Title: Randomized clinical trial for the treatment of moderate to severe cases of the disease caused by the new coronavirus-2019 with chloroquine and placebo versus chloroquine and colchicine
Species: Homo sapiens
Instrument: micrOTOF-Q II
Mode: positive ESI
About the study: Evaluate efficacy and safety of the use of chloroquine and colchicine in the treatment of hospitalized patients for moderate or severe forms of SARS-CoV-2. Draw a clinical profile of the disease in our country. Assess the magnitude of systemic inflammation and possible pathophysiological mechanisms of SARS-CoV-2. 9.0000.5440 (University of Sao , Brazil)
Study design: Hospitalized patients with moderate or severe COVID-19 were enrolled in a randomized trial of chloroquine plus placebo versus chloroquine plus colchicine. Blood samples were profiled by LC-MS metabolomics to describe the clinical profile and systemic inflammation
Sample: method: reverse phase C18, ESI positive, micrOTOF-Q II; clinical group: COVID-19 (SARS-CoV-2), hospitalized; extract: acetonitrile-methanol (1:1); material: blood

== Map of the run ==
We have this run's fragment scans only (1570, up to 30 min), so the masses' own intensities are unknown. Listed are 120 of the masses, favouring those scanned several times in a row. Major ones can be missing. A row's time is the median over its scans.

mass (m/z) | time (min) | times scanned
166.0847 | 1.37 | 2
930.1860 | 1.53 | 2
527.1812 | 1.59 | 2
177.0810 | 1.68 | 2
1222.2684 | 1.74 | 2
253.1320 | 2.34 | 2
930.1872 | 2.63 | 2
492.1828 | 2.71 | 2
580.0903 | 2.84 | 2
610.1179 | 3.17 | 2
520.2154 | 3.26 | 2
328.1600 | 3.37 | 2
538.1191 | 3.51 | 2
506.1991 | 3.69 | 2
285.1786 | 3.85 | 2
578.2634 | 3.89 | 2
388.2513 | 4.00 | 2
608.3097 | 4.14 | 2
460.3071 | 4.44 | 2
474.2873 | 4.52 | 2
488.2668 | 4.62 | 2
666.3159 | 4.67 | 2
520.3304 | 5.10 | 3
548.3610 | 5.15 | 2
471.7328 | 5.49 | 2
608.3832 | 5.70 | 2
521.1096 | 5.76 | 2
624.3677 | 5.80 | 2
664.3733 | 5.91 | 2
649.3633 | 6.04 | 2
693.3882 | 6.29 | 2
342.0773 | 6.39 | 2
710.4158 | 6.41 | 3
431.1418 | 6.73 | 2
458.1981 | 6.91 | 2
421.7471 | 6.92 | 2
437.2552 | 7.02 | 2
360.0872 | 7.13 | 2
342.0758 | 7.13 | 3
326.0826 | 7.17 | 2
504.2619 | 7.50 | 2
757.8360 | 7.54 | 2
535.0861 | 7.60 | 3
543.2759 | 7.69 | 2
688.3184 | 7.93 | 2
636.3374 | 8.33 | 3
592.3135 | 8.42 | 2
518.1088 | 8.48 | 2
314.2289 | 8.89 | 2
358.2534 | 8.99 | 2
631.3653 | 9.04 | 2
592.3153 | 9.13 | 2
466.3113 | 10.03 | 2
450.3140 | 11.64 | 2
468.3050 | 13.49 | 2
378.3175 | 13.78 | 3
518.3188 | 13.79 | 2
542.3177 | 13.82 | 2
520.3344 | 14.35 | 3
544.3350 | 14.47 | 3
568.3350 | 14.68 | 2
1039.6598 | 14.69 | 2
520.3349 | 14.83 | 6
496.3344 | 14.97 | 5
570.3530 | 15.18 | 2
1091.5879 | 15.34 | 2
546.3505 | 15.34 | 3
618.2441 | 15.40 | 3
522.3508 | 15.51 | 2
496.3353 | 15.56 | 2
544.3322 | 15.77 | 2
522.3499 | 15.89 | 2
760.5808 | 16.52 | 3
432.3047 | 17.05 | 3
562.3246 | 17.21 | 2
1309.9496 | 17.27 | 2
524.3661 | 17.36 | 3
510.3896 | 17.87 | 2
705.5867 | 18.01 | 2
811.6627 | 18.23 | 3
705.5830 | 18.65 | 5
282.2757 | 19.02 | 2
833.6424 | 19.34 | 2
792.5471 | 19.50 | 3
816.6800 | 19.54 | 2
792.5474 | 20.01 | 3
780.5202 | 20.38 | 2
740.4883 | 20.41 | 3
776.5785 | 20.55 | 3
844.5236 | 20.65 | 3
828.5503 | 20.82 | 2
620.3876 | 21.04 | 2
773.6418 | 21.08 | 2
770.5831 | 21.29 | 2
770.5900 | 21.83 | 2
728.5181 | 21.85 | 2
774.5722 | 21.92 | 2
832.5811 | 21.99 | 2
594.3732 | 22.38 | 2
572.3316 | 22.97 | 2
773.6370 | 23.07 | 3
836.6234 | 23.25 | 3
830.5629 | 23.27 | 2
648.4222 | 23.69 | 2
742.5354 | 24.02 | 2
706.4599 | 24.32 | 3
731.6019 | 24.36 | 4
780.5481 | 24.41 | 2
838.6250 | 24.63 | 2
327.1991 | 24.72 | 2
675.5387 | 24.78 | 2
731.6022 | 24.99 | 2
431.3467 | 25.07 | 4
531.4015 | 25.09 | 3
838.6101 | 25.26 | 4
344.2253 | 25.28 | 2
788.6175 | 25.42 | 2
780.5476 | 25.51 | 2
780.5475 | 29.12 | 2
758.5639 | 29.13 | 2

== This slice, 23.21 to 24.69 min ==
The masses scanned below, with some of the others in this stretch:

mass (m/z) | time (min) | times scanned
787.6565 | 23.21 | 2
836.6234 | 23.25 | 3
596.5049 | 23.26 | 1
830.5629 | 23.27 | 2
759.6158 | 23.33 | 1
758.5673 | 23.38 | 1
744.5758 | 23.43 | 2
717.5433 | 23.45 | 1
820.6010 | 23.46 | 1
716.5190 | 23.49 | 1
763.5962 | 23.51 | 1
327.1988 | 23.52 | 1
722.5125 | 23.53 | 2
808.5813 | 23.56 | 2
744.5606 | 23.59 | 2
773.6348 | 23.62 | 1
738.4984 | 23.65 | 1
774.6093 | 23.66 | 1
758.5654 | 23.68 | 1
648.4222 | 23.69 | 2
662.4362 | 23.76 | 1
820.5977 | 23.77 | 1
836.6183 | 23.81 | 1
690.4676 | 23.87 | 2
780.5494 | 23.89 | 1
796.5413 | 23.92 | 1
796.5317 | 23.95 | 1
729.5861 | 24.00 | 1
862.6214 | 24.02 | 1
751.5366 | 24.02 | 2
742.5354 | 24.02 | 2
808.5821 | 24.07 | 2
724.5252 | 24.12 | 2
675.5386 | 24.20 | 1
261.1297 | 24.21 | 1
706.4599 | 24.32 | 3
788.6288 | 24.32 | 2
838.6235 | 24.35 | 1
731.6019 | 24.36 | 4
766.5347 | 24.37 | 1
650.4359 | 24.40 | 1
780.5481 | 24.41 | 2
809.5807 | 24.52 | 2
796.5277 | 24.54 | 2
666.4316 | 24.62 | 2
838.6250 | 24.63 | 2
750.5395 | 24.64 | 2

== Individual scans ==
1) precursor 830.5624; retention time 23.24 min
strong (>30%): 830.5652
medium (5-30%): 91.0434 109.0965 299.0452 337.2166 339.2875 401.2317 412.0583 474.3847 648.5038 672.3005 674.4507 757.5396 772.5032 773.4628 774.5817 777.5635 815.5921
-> Ion formula probably C46H82NNaO8P+. Another ion of the same compound would help confirm this. Confidence 0.77.
Peak assignments:
337.2166 = C23H29O2+
830.5652 = C46H82NNaO8P+ (precursor)

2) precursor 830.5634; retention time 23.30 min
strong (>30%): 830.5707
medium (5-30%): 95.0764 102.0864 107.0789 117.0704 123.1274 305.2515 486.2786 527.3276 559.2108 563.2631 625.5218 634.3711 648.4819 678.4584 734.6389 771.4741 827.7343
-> Ion formula probably C46H82NNaO8P+. Another ion of the same compound would help confirm this.

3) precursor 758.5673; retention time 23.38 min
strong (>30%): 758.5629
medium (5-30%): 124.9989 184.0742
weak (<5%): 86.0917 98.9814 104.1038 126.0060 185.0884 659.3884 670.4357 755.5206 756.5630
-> Lipid: PC 34:2 (C42H80NO8P, [M+H]+). Only the total of carbons and double bonds is known.
Peak assignments:
124.9989 = C2H6O4P+
758.5629 = C42H81NO8P+ (precursor)

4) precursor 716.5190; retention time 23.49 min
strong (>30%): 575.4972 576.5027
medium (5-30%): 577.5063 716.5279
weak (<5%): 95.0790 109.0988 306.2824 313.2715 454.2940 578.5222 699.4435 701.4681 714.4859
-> Fragments are those of a phosphatidylethanolamine. Mass fits PE 34:2, C39H74NO8P, as [M+H]+.

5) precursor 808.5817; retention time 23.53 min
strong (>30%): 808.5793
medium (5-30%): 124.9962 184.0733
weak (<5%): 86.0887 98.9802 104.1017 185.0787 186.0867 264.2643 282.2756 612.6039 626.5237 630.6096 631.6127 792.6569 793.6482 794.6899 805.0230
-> phosphatidylcholine; PC 38:5; C46H82NO8P; [M+H]+. Sum composition; the individual chains are not resolved.
Peak assignments:
186.0867 = C5H17NO4P+
282.2756 = C18H36NO+
612.6039 = C42H78NO+
808.5793 = C46H83NO8P+ (precursor)

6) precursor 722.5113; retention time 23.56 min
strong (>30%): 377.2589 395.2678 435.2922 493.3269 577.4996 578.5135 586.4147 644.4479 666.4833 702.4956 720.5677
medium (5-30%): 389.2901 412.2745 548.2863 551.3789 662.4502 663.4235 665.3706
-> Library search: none. Ranked ion formulas (unconfirmed): C41H73NO7P+ 0.20.

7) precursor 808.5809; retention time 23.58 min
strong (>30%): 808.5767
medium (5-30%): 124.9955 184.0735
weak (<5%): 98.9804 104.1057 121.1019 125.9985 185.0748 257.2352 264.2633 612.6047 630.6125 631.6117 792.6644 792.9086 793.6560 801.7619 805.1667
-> Fragments are those of a phosphatidylcholine. Mass fits PC 38:5, C46H82NO8P, as [M+H]+. Only the total of carbons and double bonds is known.
Peak assignments:
104.1057 = C5H14NO+
121.1019 = C9H13+
612.6047 = C42H78NO+
808.5767 = C46H83NO8P+ (precursor)

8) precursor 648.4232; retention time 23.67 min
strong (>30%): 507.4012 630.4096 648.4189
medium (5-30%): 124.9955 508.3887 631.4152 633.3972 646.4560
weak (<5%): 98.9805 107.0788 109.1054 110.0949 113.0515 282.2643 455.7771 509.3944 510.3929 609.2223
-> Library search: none. No formula scored well. Neutral losses: H2O to 630.4096, C2H8NO4P to 507.4012.

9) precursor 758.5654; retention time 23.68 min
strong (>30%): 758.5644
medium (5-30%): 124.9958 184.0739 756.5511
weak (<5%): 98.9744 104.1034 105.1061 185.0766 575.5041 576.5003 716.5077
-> Lipid: PC 34:2 (C42H80NO8P, [M+H]+). Sum composition; the individual chains are not resolved.
Peak assignments:
575.5041 = C37H67O4+
576.5003 = C36H66NO4+
758.5644 = C42H81NO8P+ (precursor)

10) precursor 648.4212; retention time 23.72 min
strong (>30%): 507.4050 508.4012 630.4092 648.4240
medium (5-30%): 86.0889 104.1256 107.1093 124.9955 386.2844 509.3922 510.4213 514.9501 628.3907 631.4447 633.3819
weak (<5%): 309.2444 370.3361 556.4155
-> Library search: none. Ranked ion formulas (unconfirmed): C33H63NO9P+ 0.57; C35H58N3O8+ 0.14; C32H62N3O8S+ 0.14. Top candidate: [M+H]+ of C33H62NO9P. Under C33H63NO9P+: fragments: 630.4092 C33H61NO8P+, 509.3922 C27H58O6P+, 508.4012 C30H54NO5+, 507.4050 C31H55O5+, 386.2844 C21H41NO3P+. Neutral losses: H2O to 630.4092, C2H8NO4P to 507.4050.

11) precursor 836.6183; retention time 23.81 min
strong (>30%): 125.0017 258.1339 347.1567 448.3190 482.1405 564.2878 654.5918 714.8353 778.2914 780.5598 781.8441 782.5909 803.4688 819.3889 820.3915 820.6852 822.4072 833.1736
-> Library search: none. No formula scored well. Neutral losses: 3 H2O to 782.5909, C4H8 to 780.5598.

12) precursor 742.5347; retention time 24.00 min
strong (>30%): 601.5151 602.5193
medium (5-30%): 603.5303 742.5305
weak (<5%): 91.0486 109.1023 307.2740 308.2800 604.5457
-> [M+H]+ of PE 36:3, C41H76NO8P (rule-based lipid annotation).
Peak assignments:
601.5151 = C39H69O4+
742.5305 = C41H77NO8P+ (precursor)

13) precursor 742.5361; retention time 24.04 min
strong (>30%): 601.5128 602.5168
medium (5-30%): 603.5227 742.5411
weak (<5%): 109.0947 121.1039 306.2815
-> Fragments are those of a phosphatidylethanolamine. Mass fits PE 36:3, C41H76NO8P, as [M+H]+.

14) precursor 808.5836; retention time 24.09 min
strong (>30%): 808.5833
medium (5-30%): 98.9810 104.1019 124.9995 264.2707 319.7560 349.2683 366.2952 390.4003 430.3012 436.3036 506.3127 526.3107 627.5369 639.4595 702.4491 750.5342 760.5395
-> Ion formula probably C46H83NO8P+. A better scan would help confirm this.

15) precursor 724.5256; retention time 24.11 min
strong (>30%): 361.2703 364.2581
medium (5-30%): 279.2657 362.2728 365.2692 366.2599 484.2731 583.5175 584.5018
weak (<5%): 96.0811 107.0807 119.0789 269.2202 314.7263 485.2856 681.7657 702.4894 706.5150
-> Likely formula C41H74NO7P ([M+H]+, ion C41H75NO7P+). Confidence 0.97.
Peak assignments:
279.2657 = C19H35O+
361.2703 = C23H37O3+
364.2581 = C18H39NO4P+
365.2692 = C22H37O4+
583.5175 = C36H72O3P+
584.5018 = C38H66NO3+
706.5150 = C41H73NO6P+ loss of H2O

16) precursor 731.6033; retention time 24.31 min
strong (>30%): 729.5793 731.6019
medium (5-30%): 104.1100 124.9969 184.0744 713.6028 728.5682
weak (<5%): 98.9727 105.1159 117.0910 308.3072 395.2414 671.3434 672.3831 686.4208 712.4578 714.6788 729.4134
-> Ion formula probably C41H84N2O6P+.

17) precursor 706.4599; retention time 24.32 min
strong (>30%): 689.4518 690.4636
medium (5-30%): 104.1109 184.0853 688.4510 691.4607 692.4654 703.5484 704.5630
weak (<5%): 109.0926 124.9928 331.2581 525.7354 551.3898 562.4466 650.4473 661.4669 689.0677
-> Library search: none. Ranked ion formulas (unconfirmed): C38H64N3O9+ 0.17. Neutral losses: H2O to 688.4510.

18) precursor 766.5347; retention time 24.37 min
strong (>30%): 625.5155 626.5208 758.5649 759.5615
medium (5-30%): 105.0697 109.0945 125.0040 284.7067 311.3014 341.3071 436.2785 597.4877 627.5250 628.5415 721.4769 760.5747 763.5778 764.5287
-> Lipid: PE 38:5 (C43H76NO8P, [M+H]+). Only the total of carbons and double bonds is known.
Peak assignments:
105.0697 = C8H9+
436.2785 = C21H43NO6P+
626.5208 = C37H73NO4P+
721.4769 = C41H70O8P+ loss of C2H7N

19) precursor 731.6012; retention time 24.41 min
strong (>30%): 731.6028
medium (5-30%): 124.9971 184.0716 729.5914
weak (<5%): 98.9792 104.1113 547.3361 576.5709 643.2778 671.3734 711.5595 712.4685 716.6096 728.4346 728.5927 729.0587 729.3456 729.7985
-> Ion formula probably C41H84N2O6P+.

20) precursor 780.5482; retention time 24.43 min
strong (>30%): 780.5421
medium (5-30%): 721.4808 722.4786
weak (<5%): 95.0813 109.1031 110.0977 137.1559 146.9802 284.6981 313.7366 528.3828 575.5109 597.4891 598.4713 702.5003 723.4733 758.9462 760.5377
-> Probably PC 34:2, C42H80NO8P, as [M+Na]+. Confidence 0.90.
Peak assignments:
110.0977 = C7H12N+
146.9802 = C2H5NaO4P+
702.5003 = C36H74NNaO8P+ loss of C6H6
721.4808 = C39H71NaO8P+ loss of C3H9N
780.5421 = C42H80NNaO8P+ (precursor)

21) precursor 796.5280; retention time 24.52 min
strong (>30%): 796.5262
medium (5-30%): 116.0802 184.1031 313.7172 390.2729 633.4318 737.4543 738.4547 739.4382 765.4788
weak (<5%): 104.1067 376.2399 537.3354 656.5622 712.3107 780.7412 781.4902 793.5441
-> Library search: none. No formula scored well. Neutral losses: C3H9N to 737.4543. Small ions: 116.0802 C4H10N3O+, 104.1067 C5H14NO+.

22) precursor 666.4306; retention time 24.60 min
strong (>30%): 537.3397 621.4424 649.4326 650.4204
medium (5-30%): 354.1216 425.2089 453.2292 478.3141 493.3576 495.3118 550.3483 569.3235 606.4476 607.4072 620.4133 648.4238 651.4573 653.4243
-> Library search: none. No formula scored well. Neutral losses: H2O to 648.4238.

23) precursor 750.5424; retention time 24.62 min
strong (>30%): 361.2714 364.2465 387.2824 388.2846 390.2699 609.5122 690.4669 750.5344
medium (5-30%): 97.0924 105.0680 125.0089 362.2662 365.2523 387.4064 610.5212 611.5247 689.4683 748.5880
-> Ion formula probably C43H77NO7P+. Confidence 0.82. Likely class: Glycerophospholipids.
Peak assignments:
105.0680 = C8H9+
361.2714 = C23H37O3+
362.2662 = C22H36NO3+
364.2465 = C21H34NO4+
750.5344 = C43H77NO7P+ (precursor)

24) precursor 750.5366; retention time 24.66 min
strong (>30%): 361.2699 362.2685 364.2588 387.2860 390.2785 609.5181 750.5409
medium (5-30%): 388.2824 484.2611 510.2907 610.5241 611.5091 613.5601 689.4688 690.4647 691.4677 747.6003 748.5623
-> Probably PE O-38:6, C43H76NO7P, as [M+H]+. Confidence 0.74.
Peak assignments:
361.2699 = C23H37O3+
362.2685 = C22H36NO3+
387.2860 = C25H39O3+
388.2824 = C24H38NO3+
691.4677 = C40H68O7P+ loss of C3H9N
750.5409 = C43H77NO7P+ (precursor)

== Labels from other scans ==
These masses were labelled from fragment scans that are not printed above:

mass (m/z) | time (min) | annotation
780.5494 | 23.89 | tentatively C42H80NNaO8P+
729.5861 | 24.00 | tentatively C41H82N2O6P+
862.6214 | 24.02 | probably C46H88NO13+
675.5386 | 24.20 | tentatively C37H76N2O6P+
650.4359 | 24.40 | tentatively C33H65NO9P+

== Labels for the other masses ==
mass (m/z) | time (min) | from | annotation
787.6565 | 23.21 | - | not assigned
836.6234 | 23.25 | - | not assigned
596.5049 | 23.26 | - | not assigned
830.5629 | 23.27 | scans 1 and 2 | tentatively C46H82NNaO8P+
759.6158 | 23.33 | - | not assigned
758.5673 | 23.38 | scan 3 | PC 34:2, C42H80NO8P [M+H]+
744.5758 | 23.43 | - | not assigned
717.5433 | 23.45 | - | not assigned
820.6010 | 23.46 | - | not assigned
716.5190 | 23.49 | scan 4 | PE 34:2, C39H74NO8P [M+H]+
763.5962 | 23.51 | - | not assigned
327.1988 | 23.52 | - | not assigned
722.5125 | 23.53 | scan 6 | not assigned
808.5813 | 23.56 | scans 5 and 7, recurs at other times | PC 38:5, C46H82NO8P [M+H]+ (perhaps background, or a peak's tail)
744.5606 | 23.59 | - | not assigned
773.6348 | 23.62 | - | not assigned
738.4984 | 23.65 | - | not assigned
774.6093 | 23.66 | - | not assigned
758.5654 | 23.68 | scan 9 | PC 34:2, C42H80NO8P [M+H]+
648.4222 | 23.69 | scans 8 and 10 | not assigned
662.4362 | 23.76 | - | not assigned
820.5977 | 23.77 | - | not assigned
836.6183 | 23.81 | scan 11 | not assigned
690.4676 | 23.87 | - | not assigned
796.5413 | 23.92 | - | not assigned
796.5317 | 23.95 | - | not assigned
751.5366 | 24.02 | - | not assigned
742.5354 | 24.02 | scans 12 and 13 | PE 36:3, C41H76NO8P [M+H]+
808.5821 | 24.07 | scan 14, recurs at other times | tentatively C46H83NO8P+ (perhaps background, or a peak's tail)
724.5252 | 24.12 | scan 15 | probably C41H74NO7P [M+H]+
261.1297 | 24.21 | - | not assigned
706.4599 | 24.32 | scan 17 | not assigned
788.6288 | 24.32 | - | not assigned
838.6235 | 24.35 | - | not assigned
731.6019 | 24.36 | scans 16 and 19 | tentatively C41H84N2O6P+
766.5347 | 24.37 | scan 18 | PE 38:5, C43H76NO8P [M+H]+
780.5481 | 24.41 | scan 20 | likely PC 34:2, C42H80NO8P [M+Na]+
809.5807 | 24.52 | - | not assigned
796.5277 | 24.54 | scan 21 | not assigned
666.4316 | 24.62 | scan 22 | not assigned
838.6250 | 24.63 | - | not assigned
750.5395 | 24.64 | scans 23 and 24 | likely PE O-38:6, C43H76NO7P [M+H]+